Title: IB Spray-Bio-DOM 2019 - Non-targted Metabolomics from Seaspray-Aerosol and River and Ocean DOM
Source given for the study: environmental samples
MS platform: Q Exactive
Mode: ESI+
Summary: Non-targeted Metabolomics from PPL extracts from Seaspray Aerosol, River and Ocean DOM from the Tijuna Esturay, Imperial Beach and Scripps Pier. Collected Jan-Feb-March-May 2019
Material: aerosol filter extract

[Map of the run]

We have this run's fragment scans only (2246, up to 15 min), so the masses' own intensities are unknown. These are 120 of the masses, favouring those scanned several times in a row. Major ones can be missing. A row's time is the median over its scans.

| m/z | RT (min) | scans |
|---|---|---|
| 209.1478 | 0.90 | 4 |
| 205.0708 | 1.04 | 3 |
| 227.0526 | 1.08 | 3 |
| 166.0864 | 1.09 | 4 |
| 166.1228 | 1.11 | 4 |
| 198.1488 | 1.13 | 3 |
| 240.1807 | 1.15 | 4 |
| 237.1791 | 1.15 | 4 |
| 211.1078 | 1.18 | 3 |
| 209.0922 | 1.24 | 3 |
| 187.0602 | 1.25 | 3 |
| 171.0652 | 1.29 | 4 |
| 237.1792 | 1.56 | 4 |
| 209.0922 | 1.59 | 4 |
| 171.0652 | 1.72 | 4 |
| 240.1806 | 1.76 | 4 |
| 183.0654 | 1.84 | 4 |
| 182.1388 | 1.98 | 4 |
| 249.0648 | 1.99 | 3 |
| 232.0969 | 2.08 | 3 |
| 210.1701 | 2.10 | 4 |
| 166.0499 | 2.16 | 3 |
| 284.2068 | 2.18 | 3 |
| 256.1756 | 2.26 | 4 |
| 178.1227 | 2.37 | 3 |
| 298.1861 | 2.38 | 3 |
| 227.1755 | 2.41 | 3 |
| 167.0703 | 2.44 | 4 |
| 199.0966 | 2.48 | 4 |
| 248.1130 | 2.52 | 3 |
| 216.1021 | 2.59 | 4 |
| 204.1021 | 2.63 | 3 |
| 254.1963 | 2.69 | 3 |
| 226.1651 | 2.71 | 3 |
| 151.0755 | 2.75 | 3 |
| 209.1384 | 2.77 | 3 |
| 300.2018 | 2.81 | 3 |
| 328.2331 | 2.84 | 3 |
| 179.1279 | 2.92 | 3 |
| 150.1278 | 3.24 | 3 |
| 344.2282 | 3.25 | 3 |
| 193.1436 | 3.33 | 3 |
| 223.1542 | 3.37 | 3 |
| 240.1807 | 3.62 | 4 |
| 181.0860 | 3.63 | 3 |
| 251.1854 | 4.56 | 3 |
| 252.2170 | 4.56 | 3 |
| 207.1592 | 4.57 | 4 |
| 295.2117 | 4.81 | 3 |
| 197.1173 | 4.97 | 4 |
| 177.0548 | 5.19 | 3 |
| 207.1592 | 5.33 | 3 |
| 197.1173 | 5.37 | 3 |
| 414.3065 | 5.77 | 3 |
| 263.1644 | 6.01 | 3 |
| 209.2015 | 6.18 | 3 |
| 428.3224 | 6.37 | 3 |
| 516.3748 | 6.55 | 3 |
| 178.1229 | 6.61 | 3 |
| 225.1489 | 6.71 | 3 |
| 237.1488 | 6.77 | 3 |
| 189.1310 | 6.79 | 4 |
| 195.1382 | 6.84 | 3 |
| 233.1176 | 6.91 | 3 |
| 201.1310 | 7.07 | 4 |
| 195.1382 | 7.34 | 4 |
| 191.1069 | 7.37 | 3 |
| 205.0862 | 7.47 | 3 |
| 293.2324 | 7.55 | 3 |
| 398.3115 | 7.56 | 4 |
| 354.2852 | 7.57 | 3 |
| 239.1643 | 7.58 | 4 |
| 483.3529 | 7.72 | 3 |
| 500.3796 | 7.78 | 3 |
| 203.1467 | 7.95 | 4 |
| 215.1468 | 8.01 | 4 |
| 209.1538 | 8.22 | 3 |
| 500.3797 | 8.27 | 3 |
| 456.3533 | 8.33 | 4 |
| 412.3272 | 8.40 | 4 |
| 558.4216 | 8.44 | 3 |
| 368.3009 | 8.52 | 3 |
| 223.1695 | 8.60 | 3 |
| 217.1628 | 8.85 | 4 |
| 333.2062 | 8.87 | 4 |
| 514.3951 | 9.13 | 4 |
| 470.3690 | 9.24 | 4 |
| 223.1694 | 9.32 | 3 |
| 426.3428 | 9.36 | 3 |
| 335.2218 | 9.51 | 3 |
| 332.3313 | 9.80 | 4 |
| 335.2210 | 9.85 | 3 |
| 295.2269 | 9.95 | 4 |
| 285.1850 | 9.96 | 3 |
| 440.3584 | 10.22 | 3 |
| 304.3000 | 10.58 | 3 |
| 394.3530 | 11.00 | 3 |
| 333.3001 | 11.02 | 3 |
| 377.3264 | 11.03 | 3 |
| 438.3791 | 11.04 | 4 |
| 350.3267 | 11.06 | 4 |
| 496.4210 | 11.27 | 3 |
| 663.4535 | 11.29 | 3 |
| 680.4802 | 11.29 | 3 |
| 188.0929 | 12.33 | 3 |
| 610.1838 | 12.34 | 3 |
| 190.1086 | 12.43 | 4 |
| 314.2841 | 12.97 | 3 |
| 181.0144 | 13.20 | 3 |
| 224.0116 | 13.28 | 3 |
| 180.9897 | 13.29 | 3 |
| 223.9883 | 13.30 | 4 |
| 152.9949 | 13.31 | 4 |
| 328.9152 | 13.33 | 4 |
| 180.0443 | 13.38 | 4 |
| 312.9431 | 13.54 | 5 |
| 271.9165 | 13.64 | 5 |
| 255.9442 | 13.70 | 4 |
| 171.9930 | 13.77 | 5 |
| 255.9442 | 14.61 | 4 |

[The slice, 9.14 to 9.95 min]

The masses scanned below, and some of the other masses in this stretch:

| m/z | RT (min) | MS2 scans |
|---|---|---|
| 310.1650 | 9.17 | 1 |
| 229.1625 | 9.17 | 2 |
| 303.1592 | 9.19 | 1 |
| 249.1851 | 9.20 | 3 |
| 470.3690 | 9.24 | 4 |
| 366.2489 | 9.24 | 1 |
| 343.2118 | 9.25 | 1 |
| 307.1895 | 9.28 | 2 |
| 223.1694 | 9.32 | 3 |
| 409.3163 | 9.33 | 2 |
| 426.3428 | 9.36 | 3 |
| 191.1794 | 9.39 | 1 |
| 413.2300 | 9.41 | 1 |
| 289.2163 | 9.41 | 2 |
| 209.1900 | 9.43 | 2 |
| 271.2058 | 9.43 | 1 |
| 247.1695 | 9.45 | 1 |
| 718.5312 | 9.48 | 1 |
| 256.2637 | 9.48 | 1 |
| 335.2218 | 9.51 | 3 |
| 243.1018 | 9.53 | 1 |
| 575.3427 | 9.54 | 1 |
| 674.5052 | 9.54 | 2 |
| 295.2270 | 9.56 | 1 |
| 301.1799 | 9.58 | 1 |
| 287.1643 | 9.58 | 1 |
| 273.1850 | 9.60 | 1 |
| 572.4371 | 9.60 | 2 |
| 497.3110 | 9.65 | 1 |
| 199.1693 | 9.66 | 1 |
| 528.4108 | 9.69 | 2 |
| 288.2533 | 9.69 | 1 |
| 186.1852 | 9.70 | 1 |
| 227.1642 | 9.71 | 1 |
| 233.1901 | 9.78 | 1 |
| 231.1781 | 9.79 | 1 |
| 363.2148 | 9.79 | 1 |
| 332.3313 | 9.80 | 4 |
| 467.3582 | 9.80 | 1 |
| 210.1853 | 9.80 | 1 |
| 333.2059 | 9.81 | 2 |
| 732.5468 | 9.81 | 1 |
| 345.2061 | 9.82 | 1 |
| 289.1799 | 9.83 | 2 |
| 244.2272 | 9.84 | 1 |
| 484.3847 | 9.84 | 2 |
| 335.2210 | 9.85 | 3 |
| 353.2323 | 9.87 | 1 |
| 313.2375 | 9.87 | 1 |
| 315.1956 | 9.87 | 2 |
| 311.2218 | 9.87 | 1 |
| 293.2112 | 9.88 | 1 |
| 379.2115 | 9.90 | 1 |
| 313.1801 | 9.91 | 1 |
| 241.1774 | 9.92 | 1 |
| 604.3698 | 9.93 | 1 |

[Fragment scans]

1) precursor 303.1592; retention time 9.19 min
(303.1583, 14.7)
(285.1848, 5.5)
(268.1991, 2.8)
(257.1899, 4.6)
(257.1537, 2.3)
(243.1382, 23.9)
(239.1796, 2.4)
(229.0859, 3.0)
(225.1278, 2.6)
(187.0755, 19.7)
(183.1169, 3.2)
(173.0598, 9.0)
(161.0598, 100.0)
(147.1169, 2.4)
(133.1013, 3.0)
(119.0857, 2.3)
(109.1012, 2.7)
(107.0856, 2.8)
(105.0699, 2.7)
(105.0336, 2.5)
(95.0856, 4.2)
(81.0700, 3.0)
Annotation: Composition C18H23O4+; not identified further. Estimated probability 0.99.
Fragment ions:
- 303.1583: precursor
- 243.1382: C16H19O2+
- 187.0755: C12H11O2+
- 173.0598: C11H9O2+
- 161.0598: C10H9O2+
- 95.0856: C7H11+

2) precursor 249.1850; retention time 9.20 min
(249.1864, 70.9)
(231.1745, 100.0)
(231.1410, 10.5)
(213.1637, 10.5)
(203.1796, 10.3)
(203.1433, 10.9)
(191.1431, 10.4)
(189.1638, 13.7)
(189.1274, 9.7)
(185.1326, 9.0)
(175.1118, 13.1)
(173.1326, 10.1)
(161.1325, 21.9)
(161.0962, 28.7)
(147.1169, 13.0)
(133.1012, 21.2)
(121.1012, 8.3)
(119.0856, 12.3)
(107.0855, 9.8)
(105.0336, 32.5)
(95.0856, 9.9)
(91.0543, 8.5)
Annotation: Composition C16H25O2+; not identified further. Estimated probability 1.00.
Fragment ions:
- 249.1864: precursor
- 231.1745: C16H23O+
- 213.1637: C16H21+
- 203.1796: C15H23+
- 203.1433: C14H19O+
- 191.1431: C13H19O+
- 189.1638: C14H21+
- 189.1274: C13H17O+
- 185.1326: C14H17+
- 175.1118: C12H15O+
- 173.1326: C13H17+
- 161.1325: C12H17+
- 161.0962: C11H13O+
- 147.1169: C11H15+
- 133.1012: C10H13+
- 119.0856: C9H11+
- 107.0855: C8H11+
- 105.0336: C7H5O+
- 95.0856: C7H11+
- 91.0543: C7H7+

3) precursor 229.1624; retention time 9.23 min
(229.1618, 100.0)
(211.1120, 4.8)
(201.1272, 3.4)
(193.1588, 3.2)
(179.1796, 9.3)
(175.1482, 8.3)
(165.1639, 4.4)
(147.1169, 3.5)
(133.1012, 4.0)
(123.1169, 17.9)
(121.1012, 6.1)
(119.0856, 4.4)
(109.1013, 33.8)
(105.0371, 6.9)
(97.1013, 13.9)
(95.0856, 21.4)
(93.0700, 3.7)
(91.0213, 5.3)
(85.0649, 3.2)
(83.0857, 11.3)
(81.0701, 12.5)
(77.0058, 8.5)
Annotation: Tentative composition C13H25OS+. Estimated probability 0.67.
Fragment ions:
- 229.1618: precursor
- 193.1588: C13H21O+
- 179.1796: C13H23+
- 175.1482: C13H19+
- 165.1639: C12H21+
- 147.1169: C11H15+
- 133.1012: C10H13+
- 123.1169: C9H15+
- 119.0856: C9H11+
- 109.1013: C8H13+
- 105.0371: C4H9OS+
- 97.1013: C7H13+
- 95.0856: C7H11+
- 93.0700: C7H9+
- 91.0213: C3H7OS+
- 85.0649: C5H9O+
- 83.0857: C6H11+
- 81.0701: C6H9+
- 77.0058: C2H5OS+

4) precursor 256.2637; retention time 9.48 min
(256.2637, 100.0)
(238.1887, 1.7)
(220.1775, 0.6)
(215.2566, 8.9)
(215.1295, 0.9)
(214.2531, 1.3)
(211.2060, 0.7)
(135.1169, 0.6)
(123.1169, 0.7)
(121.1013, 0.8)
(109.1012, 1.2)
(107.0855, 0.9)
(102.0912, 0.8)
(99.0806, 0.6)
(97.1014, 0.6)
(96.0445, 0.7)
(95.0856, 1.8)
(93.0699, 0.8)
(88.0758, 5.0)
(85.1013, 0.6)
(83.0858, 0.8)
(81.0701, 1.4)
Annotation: Tentative composition C16H34NO+. Estimated probability 0.68.
Fragment ions:
- 256.2637: precursor
- 214.2531: C14H32N+
- 211.2060: C14H27O+
- 135.1169: C10H15+
- 123.1169: C9H15+
- 109.1012: C8H13+
- 107.0855: C8H11+
- 102.0912: C5H12NO+
- 99.0806: C6H11O+
- 97.1014: C7H13+
- 95.0856: C7H11+
- 93.0699: C7H9+
- 88.0758: C4H10NO+
- 85.1013: C6H13+
- 83.0858: C6H11+
- 81.0701: C6H9+

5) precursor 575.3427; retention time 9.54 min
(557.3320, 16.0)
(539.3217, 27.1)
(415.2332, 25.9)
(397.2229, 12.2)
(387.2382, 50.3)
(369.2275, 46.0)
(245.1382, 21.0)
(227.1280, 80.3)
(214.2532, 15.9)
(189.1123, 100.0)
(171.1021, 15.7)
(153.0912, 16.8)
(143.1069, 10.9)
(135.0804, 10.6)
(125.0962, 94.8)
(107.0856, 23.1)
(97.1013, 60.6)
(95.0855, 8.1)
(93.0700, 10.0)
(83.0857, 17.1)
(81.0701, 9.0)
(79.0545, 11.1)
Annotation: Tentative composition C29H51O11+.
Fragment ions:
- 557.3320: C29H49O10+
- 539.3217: C29H47O9+
- 415.2332: C21H35O8+
- 397.2229: C21H33O7+
- 387.2382: C20H35O7+
- 369.2275: C20H33O6+
- 245.1382: C12H21O5+
- 227.1280: C12H19O4+
- 189.1123: C9H17O4+
- 171.1021: C9H15O3+
- 153.0912: C9H13O2+
- 143.1069: C8H15O2+
- 135.0804: C9H11O+
- 125.0962: C8H13O+
- 107.0856: C8H11+
- 97.1013: C7H13+
- 95.0855: C7H11+
- 93.0700: C7H9+
- 83.0857: C6H11+
- 81.0701: C6H9+
- 79.0545: C6H7+

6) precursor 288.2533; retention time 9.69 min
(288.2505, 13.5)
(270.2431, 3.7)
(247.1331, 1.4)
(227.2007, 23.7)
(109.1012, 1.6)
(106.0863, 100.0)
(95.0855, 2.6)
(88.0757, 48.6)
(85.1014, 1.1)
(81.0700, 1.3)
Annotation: Lauryl diethanolamide, CCCCCCCCCCCC(=O)N(CCO)CCO or a close isomer (C16H33NO3, [M+H]+). Estimated probability 0.99. Likely class: Fatty Acyls.
Ranked candidates for C16H33NO3 [M+H]+:
- Lauryl diethanolamide, CCCCCCCCCCCC(=O)N(CCO)CCO (0.16)
- something else (0.84)
Fragment ions:
- 288.2505: precursor
- 227.2007: C14H27O2+
- 106.0863: C4H12NO2+
- 88.0757: C4H10NO+

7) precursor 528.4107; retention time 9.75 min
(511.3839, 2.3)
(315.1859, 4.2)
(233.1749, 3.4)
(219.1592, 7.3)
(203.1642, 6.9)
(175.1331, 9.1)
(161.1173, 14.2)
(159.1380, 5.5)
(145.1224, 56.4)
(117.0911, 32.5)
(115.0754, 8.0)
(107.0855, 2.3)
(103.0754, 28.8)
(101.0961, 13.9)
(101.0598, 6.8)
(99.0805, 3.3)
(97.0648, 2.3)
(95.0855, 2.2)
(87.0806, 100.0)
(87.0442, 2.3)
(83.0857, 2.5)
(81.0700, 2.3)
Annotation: Ion C26H58NO9+, likely [M+NH4]+ of C26H54O9; structure open. Estimated probability 0.95.
Ranked candidates for C26H54O9 [M+NH4]+:
- CCOCC(C)OCC(C)OCC(C)OCC(C)OCC(C)OCC(C)OCC(C)OCC(C)O (0.34)
- CCOC(C)COC(C)COC(C)COC(C)COC(C)COC(C)COC(C)COC(C)CO (0.11)
- CCC(C)C(O)OCCCOCCCOCCCOCCCOCCCOCCCOCCCO (0.04)
- something else (0.51)
Fragment ions:
- 219.1592: C11H23O4+
- 203.1642: C11H23O3+
- 175.1331: C9H19O3+
- 161.1173: C8H17O3+
- 159.1380: C9H19O2+
- 145.1224: C8H17O2+
- 117.0911: C6H13O2+
- 115.0754: C6H11O2+
- 103.0754: C5H11O2+
- 101.0961: C6H13O+
- 101.0598: C5H9O2+
- 87.0806: C5H11O+

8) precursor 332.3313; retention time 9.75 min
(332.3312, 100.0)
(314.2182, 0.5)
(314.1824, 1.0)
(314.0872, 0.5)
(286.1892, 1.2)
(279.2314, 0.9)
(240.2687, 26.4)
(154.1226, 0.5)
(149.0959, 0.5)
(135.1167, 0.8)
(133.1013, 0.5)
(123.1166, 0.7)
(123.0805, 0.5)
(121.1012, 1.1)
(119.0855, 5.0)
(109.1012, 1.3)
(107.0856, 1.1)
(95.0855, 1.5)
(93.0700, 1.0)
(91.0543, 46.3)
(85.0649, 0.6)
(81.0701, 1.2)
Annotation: Benzyl-dimethyl-tetradecylammonium, CCCCCCCCCCCCCC[N+](C)(C)Cc1ccccc1 or a close isomer (C23H42N, [M]+). Estimated probability 0.96.
Fragment ions:
- 332.3312: precursor
- 240.2687: C16H34N+
- 119.0855: C9H11+
- 91.0543: C7H7+

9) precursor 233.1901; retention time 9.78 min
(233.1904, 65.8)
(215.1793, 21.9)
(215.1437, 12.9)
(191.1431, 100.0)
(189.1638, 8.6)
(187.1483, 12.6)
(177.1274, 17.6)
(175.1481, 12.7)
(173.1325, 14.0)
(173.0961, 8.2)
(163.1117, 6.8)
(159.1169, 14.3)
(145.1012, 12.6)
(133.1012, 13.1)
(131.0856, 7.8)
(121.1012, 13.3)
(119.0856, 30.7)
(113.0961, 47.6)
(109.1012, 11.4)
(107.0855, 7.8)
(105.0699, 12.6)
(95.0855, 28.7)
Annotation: Composition C16H25O+; not identified further. Estimated probability 1.00.
Fragment ions:
- 233.1904: precursor
- 215.1793: C16H23+
- 191.1431: C13H19O+
- 189.1638: C14H21+
- 187.1483: C14H19+
- 177.1274: C12H17O+
- 175.1481: C13H19+
- 173.1325: C13H17+
- 163.1117: C11H15O+
- 159.1169: C12H15+
- 145.1012: C11H13+
- 133.1012: C10H13+
- 131.0856: C10H11+
- 119.0856: C9H11+
- 113.0961: C7H13O+
- 109.1012: C8H13+
- 107.0855: C8H11+
- 105.0699: C8H9+
- 95.0855: C7H11+

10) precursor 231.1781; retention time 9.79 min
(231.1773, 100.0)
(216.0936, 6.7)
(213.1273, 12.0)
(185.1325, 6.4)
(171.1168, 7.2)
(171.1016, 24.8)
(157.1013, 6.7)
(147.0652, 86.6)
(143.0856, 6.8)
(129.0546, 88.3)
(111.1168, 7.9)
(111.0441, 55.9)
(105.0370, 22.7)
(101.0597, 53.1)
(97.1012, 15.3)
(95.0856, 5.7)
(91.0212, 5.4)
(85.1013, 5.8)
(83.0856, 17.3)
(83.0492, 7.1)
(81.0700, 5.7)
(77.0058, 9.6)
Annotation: Composition C13H27OS+; not identified further. A better scan would help confirm this. Much of the strong signal is not assigned to this ion.

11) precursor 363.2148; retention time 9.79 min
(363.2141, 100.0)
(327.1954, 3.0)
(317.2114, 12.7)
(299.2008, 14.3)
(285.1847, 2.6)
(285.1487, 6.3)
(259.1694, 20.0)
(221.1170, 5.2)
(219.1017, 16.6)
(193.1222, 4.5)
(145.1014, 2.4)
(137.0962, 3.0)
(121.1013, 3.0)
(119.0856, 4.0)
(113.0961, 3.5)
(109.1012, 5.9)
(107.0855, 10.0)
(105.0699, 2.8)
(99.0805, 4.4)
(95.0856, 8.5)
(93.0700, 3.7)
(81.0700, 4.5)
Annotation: Tentative composition C19H32NaO5+. This ion alone may not settle the call. Estimated probability 0.89.
Fragment ions:
- 363.2141: precursor
- 285.1847: C19H25O2+
- 259.1694: C17H23O2+
- 221.1170: C13H17O3+
- 193.1222: C12H17O2+
- 145.1014: C11H13+
- 137.0962: C9H13O+
- 119.0856: C9H11+
- 113.0961: C7H13O+
- 109.1012: C8H13+
- 107.0855: C8H11+
- 105.0699: C8H9+
- 99.0805: C6H11O+
- 95.0856: C7H11+
- 93.0700: C7H9+
- 81.0700: C6H9+

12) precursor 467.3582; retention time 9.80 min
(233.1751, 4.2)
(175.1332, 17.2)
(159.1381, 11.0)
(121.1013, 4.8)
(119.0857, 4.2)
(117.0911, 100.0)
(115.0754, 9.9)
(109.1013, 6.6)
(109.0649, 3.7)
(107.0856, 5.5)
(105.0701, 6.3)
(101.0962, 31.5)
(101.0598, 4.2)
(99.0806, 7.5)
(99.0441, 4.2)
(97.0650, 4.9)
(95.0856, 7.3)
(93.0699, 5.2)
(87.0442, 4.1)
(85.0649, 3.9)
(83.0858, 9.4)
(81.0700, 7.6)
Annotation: Ion C24H51O8+, likely [M+H]+ of C24H50O8; structure open. Estimated probability 0.95.
Ranked candidates for C24H50O8 [M+H]+:
- CCCOC(C)COC(C)COC(C)COC(C)COC(C)COC(C)COC(C)CO (0.10)
- CC(O)COC(C)COC(C)COC(C)COC(C)COC(C)COC(C)COC(C)C (in silico) (0.03)
- something else (0.87)
Fragment ions:
- 233.1751: C12H25O4+
- 175.1332: C9H19O3+
- 159.1381: C9H19O2+
- 119.0857: C9H11+
- 117.0911: C6H13O2+
- 115.0754: C6H11O2+
- 109.1013: C8H13+
- 107.0856: C8H11+
- 105.0701: C8H9+
- 101.0962: C6H13O+
- 101.0598: C5H9O2+
- 99.0806: C6H11O+
- 99.0441: C5H7O2+
- 97.0650: C6H9O+
- 95.0856: C7H11+
- 93.0699: C7H9+
- 87.0442: C4H7O2+
- 83.0858: C6H11+
- 81.0700: C6H9+

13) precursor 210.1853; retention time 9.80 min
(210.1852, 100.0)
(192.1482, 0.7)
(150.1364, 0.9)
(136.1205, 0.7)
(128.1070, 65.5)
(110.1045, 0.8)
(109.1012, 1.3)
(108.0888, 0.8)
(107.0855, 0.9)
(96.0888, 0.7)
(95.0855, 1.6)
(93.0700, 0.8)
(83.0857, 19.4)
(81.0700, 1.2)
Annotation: Composition C13H24NO+; not identified further. Estimated probability 1.00.
Fragment ions:
- 210.1852: precursor
- 128.1070: C7H14NO+
- 83.0857: C6H11+

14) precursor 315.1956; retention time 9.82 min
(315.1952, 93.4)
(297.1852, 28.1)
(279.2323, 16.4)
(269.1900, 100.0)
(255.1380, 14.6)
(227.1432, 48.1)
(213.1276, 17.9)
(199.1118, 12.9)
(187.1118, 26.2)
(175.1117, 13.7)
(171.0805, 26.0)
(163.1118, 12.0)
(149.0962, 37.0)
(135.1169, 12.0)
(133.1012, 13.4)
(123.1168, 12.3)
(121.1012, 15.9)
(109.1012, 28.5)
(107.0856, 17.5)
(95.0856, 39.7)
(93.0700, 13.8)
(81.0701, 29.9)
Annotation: Composition C20H27O3+; not identified further. Estimated probability 1.00.
Fragment ions:
- 315.1952: precursor
- 297.1852: C20H25O2+
- 269.1900: C19H25O+
- 255.1380: C17H19O2+
- 227.1432: C16H19O+
- 213.1276: C15H17O+
- 199.1118: C14H15O+
- 187.1118: C13H15O+
- 175.1117: C12H15O+
- 171.0805: C12H11O+
- 163.1118: C11H15O+
- 149.0962: C10H13O+
- 135.1169: C10H15+
- 133.1012: C10H13+
- 123.1168: C9H15+
- 109.1012: C8H13+
- 107.0856: C8H11+
- 95.0856: C7H11+
- 93.0700: C7H9+
- 81.0701: C6H9+

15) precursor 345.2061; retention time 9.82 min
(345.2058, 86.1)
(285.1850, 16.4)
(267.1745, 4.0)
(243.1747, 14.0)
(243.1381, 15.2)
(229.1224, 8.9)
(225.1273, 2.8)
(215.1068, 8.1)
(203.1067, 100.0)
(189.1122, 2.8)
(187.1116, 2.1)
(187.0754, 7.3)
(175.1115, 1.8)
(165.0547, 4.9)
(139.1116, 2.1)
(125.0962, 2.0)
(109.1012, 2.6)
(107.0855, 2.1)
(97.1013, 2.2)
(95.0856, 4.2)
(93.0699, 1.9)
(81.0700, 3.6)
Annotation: Ion C21H29O4+, likely [M+H]+ of C21H28O4; structure open. Estimated probability 0.96.
Fragment ions:
- 345.2058: precursor
- 285.1850: C19H25O2+
- 243.1747: C17H23O+
- 243.1381: C16H19O2+
- 229.1224: C15H17O2+
- 215.1068: C14H15O2+
- 203.1067: C13H15O2+
- 187.0754: C12H11O2+
- 165.0547: C9H9O3+
- 95.0856: C7H11+

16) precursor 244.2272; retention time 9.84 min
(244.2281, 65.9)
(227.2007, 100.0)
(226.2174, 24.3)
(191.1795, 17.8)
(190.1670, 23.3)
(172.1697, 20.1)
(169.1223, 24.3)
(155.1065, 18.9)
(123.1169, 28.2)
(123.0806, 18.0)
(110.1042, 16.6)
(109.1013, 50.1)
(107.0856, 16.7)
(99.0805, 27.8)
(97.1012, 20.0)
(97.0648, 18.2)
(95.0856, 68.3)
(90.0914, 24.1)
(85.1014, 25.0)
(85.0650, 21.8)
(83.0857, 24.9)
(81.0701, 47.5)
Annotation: Composition C14H30NO2+; not identified further. Estimated probability 0.99.
Fragment ions:
- 244.2281: precursor
- 227.2007: C14H27O2+
- 226.2174: C14H28NO+
- 191.1795: C14H23+
- 172.1697: C10H22NO+
- 123.1169: C9H15+
- 123.0806: C8H11O+
- 109.1013: C8H13+
- 107.0856: C8H11+
- 99.0805: C6H11O+
- 97.1012: C7H13+
- 97.0648: C6H9O+
- 95.0856: C7H11+
- 85.1014: C6H13+
- 85.0650: C5H9O+
- 83.0857: C6H11+
- 81.0701: C6H9+

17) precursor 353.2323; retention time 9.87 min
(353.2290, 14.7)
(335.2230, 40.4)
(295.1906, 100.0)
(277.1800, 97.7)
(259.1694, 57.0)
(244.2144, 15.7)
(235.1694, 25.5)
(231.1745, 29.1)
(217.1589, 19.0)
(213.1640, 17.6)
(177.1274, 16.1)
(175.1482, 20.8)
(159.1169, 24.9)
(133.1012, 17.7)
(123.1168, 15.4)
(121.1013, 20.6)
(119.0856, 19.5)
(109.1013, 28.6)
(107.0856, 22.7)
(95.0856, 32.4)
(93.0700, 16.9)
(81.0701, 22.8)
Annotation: Composition C20H33O5+; not identified further. Estimated probability 1.00.
Fragment ions:
- 353.2290: precursor
- 295.1906: C17H27O4+
- 277.1800: C17H25O3+
- 259.1694: C17H23O2+
- 235.1694: C15H23O2+
- 231.1745: C16H23O+
- 217.1589: C15H21O+
- 177.1274: C12H17O+
- 175.1482: C13H19+
- 159.1169: C12H15+
- 133.1012: C10H13+
- 123.1168: C9H15+
- 119.0856: C9H11+
- 109.1013: C8H13+
- 107.0856: C8H11+
- 95.0856: C7H11+
- 93.0700: C7H9+
- 81.0701: C6H9+

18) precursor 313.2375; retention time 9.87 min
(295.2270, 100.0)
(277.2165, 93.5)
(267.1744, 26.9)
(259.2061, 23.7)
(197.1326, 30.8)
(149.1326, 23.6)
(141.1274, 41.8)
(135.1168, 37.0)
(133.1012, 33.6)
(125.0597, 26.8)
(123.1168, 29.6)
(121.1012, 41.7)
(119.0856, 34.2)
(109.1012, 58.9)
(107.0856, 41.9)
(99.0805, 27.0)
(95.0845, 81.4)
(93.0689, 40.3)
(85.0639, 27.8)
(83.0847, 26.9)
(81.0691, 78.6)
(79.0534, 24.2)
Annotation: Composition C18H33O4+; not identified further. Estimated probability 1.00.
Fragment ions:
- 295.2270: C18H31O3+
- 277.2165: C18H29O2+
- 259.2061: C18H27O+
- 197.1326: C15H17+
- 149.1326: C11H17+
- 141.1274: C9H17O+
- 135.1168: C10H15+
- 133.1012: C10H13+
- 125.0597: C7H9O2+
- 123.1168: C9H15+
- 119.0856: C9H11+
- 109.1012: C8H13+
- 107.0856: C8H11+
- 99.0805: C6H11O+
- 85.0639: C5H9O+
- 83.0847: C6H11+
- 81.0691: C6H9+
- 79.0534: C6H7+

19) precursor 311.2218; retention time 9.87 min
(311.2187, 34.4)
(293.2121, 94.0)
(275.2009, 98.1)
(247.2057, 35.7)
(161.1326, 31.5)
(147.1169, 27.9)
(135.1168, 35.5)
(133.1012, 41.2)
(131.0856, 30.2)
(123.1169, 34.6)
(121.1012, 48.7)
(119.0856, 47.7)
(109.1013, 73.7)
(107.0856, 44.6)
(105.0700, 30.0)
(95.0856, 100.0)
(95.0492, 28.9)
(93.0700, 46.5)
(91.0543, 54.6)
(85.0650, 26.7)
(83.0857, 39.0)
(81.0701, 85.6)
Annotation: Composition C18H31O4+; not identified further. Estimated probability 1.00.
Fragment ions:
- 311.2187: precursor
- 293.2121: C18H29O3+
- 275.2009: C18H27O2+
- 247.2057: C17H27O+
- 161.1326: C12H17+
- 147.1169: C11H15+
- 135.1168: C10H15+
- 133.1012: C10H13+
- 131.0856: C10H11+
- 123.1169: C9H15+
- 119.0856: C9H11+
- 109.1013: C8H13+
- 107.0856: C8H11+
- 105.0700: C8H9+
- 95.0856: C7H11+
- 95.0492: C6H7O+
- 93.0700: C7H9+
- 91.0543: C7H7+
- 85.0650: C5H9O+
- 83.0857: C6H11+
- 81.0701: C6H9+

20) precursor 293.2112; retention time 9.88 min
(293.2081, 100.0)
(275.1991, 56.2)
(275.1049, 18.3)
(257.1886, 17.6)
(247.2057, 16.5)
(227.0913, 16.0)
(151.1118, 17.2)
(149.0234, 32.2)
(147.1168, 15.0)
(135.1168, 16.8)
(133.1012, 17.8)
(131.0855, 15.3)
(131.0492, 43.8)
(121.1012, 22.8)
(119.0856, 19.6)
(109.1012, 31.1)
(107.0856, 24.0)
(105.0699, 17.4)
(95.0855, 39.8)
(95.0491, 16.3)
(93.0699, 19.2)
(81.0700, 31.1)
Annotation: Losses from the precursor: CH2O2 to 247.2057. Low-mass fragments fit 151.1118 C10H15O+, 147.1168 C11H15+, 135.1168 C10H15+, 133.1012 C10H13+, 131.0855 C10H11+, 119.0856 C9H11+, 109.1012 C8H13+, 107.0856 C8H11+, 105.0699 C8H9+, 95.0855 C7H11+, 95.0491 C6H7O+, 93.0699 C7H9+, 81.0700 C6H9+.

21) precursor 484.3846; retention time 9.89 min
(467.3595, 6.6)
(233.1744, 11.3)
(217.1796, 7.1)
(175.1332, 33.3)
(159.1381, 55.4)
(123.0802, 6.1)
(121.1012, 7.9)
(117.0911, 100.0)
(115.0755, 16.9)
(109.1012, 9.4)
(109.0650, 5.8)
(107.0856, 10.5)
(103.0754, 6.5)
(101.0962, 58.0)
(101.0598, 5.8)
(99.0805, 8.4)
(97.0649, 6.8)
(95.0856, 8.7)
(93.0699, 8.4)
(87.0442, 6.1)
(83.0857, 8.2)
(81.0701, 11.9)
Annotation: Comes out with scan 12, and together they fit one molecule, C24H50O8, as [M+H]+ there and [M+NH4]+ here. So this ion is probably C24H54NO8+.
Ranked candidates for C24H50O8 [M+NH4]+:
- CCCOC(C)COC(C)COC(C)COC(C)COC(C)COC(C)COC(C)CO (0.20)
- CC(O)COC(C)COC(C)COC(C)COC(C)COC(C)COC(C)COC(C)C (in silico) (0.14)
- something else (0.66)
Fragment ions:
- 467.3595: C24H51O8+
- 233.1744: C12H25O4+
- 217.1796: C12H25O3+
- 175.1332: C9H19O3+
- 159.1381: C9H19O2+
- 123.0802: C8H11O+
- 117.0911: C6H13O2+
- 115.0755: C6H11O2+
- 109.1012: C8H13+
- 109.0650: C7H9O+
- 107.0856: C8H11+
- 103.0754: C5H11O2+
- 101.0962: C6H13O+
- 101.0598: C5H9O2+
- 99.0805: C6H11O+
- 97.0649: C6H9O+
- 95.0856: C7H11+
- 93.0699: C7H9+
- 87.0442: C4H7O2+
- 83.0857: C6H11+
- 81.0701: C6H9+

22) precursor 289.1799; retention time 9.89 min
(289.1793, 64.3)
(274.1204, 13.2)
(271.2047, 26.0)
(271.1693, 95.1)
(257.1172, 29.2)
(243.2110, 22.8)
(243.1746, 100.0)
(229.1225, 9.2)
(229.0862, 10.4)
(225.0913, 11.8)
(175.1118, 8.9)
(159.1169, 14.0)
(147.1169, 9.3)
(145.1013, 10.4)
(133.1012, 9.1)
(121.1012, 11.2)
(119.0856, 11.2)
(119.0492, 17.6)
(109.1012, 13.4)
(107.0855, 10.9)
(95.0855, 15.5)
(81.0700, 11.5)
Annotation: Composition C18H25O3+; not identified further. Estimated probability 0.99.
Fragment ions:
- 289.1793: precursor
- 271.1693: C18H23O2+
- 243.1746: C17H23O+
- 229.1225: C15H17O2+
- 175.1118: C12H15O+
- 159.1169: C12H15+
- 147.1169: C11H15+
- 145.1013: C11H13+
- 133.1012: C10H13+
- 119.0856: C9H11+
- 119.0492: C8H7O+
- 109.1012: C8H13+
- 107.0855: C8H11+
- 95.0855: C7H11+
- 81.0700: C6H9+

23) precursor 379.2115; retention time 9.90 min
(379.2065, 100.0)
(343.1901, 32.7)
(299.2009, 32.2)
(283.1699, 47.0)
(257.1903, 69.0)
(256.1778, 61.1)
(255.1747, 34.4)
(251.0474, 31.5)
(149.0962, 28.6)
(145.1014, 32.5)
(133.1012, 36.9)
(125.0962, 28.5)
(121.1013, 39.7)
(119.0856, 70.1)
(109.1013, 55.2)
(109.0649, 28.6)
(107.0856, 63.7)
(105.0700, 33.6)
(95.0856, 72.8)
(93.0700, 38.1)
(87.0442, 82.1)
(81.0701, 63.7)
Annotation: Tentative formulas, best first: C21H31O6+ 0.81. If C21H31O6+: peaks explained: 343.1901 C21H27O4+, 299.2009 C20H27O2+, 283.1699 C19H23O2+, 257.1903 C18H25O+, 255.1747 C18H23O+, 149.0962 C10H13O+, 145.1014 C11H13+, 133.1012 C10H13+, 125.0962 C8H13O+, 119.0856 C9H11+, 109.1013 C8H13+, 109.0649 C7H9O+, 107.0856 C8H11+, 105.0700 C8H9+, 95.0856 C7H11+, 93.0700 C7H9+, 87.0442 C4H7O2+, 81.0701 C6H9+. Losses from the precursor: 2 H2O to 343.1901.

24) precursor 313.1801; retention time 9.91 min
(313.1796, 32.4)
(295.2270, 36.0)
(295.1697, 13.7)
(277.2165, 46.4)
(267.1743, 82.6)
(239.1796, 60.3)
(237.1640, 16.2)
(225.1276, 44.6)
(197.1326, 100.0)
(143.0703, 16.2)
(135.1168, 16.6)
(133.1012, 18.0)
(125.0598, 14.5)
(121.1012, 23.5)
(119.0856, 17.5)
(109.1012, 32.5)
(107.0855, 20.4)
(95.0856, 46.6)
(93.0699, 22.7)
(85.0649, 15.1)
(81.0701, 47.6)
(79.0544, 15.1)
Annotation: Composition C20H25O3+; not identified further. Estimated probability 1.00.
Fragment ions:
- 313.1796: precursor
- 295.1697: C20H23O2+
- 267.1743: C19H23O+
- 239.1796: C18H23+
- 237.1640: C18H21+
- 225.1276: C16H17O+
- 197.1326: C15H17+
- 143.0703: C7H11O3+
- 135.1168: C10H15+
- 133.1012: C10H13+
- 125.0598: C7H9O2+
- 119.0856: C9H11+
- 109.1012: C8H13+
- 107.0855: C8H11+
- 95.0856: C7H11+
- 93.0699: C7H9+
- 85.0649: C5H9O+
- 81.0701: C6H9+
- 79.0544: C6H7+

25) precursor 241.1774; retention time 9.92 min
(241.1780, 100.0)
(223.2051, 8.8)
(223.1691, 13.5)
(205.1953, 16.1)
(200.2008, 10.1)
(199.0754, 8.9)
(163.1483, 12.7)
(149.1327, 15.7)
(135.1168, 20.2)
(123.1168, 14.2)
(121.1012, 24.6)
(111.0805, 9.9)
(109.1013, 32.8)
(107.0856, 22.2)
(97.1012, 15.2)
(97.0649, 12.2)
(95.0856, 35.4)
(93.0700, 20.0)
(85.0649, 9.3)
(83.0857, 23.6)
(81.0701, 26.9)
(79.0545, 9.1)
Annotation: Ion C12H26NaO3+, likely [M+Na]+ of C12H26O3; structure open. This ion alone may not settle the call. Estimated probability 0.88.
Fragment ions:
- 241.1780: precursor
- 163.1483: C12H19+
- 149.1327: C11H17+
- 135.1168: C10H15+
- 123.1168: C9H15+
- 111.0805: C7H11O+
- 109.1013: C8H13+
- 107.0856: C8H11+
- 97.1012: C7H13+
- 97.0649: C6H9O+
- 95.0856: C7H11+
- 93.0700: C7H9+
- 85.0649: C5H9O+
- 83.0857: C6H11+
- 81.0701: C6H9+
- 79.0545: C6H7+

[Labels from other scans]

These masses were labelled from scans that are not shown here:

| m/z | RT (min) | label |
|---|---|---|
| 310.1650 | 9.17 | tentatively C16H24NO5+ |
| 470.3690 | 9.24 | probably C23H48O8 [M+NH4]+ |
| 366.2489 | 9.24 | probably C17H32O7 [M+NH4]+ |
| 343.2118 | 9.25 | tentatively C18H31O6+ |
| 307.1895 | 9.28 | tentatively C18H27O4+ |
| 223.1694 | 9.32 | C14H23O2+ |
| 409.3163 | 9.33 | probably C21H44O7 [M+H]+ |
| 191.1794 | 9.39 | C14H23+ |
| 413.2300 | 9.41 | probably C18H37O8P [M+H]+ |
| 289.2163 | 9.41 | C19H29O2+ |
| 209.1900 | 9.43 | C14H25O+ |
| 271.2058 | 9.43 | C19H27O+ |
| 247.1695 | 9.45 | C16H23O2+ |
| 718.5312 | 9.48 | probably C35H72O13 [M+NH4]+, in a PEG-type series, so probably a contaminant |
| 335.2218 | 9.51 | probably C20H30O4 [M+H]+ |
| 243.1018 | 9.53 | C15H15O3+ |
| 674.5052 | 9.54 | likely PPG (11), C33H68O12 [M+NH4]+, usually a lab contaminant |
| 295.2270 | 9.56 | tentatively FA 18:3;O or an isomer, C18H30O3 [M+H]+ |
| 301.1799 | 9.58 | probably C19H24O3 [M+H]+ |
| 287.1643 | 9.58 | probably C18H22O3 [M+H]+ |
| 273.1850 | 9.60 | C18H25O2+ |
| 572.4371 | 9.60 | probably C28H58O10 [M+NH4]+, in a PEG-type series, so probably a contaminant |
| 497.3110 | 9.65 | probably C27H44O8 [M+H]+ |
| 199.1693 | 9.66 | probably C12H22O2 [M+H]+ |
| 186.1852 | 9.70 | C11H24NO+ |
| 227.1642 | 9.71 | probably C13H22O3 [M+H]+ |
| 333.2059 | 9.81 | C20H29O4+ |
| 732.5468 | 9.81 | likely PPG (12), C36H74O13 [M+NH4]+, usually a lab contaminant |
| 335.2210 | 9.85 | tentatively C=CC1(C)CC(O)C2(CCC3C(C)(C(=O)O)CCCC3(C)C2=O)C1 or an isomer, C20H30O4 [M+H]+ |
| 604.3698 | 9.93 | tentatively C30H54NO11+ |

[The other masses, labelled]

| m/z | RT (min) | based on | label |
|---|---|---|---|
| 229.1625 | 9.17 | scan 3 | tentatively C13H25OS+ |
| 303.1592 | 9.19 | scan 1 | C18H23O4+ |
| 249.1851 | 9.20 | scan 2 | C16H25O2+ |
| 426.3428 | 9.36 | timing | probably [M+NH4]+ of the molecule that gives 409.3163 (C21H44O7) |
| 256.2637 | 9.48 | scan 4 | tentatively C16H34NO+ |
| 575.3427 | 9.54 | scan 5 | tentatively C29H51O11+ |
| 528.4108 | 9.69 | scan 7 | probably C26H54O9 [M+NH4]+, in a PEG-type series, so probably a contaminant |
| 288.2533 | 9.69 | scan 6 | Lauryl diethanolamide or an isomer, C16H33NO3 [M+H]+, usually a lab contaminant |
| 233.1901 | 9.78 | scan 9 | C16H25O+ |
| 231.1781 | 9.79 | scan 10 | probably C13H27OS+ (the spectrum may be mixed) |
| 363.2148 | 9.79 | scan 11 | tentatively C19H32NaO5+ |
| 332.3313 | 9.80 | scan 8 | Benzyl-dimethyl-tetradecylammonium or an isomer, C23H42N [M]+, usually a lab contaminant |
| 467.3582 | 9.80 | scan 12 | probably C24H50O8 [M+H]+ |
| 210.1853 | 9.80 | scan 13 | C13H24NO+ |
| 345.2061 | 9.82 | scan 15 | probably C21H28O4 [M+H]+ |
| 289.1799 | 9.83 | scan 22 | C18H25O3+ |
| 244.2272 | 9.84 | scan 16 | C14H30NO2+ |
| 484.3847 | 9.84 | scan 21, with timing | probably [M+NH4]+ of the molecule that gives 467.3582 (C24H50O8) |
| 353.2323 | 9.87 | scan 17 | C20H33O5+ |
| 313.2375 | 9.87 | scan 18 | C18H33O4+ |
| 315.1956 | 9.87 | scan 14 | C20H27O3+ |
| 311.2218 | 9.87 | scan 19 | C18H31O4+ |
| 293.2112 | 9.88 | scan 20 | not assigned |
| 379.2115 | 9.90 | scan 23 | not assigned |
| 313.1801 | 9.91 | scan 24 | C20H25O3+ |
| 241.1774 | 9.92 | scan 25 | probably C12H26O3 [M+Na]+ |

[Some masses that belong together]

- At 9.33 min, 2 masses probably come from one molecule, C21H44O7: 409.3163 [M+H]+ and 426.3428 [M+NH4]+.
- At 9.80 min, 2 masses probably come from one molecule, C24H50O8: 467.3582 [M+H]+ and 484.3847 [M+NH4]+.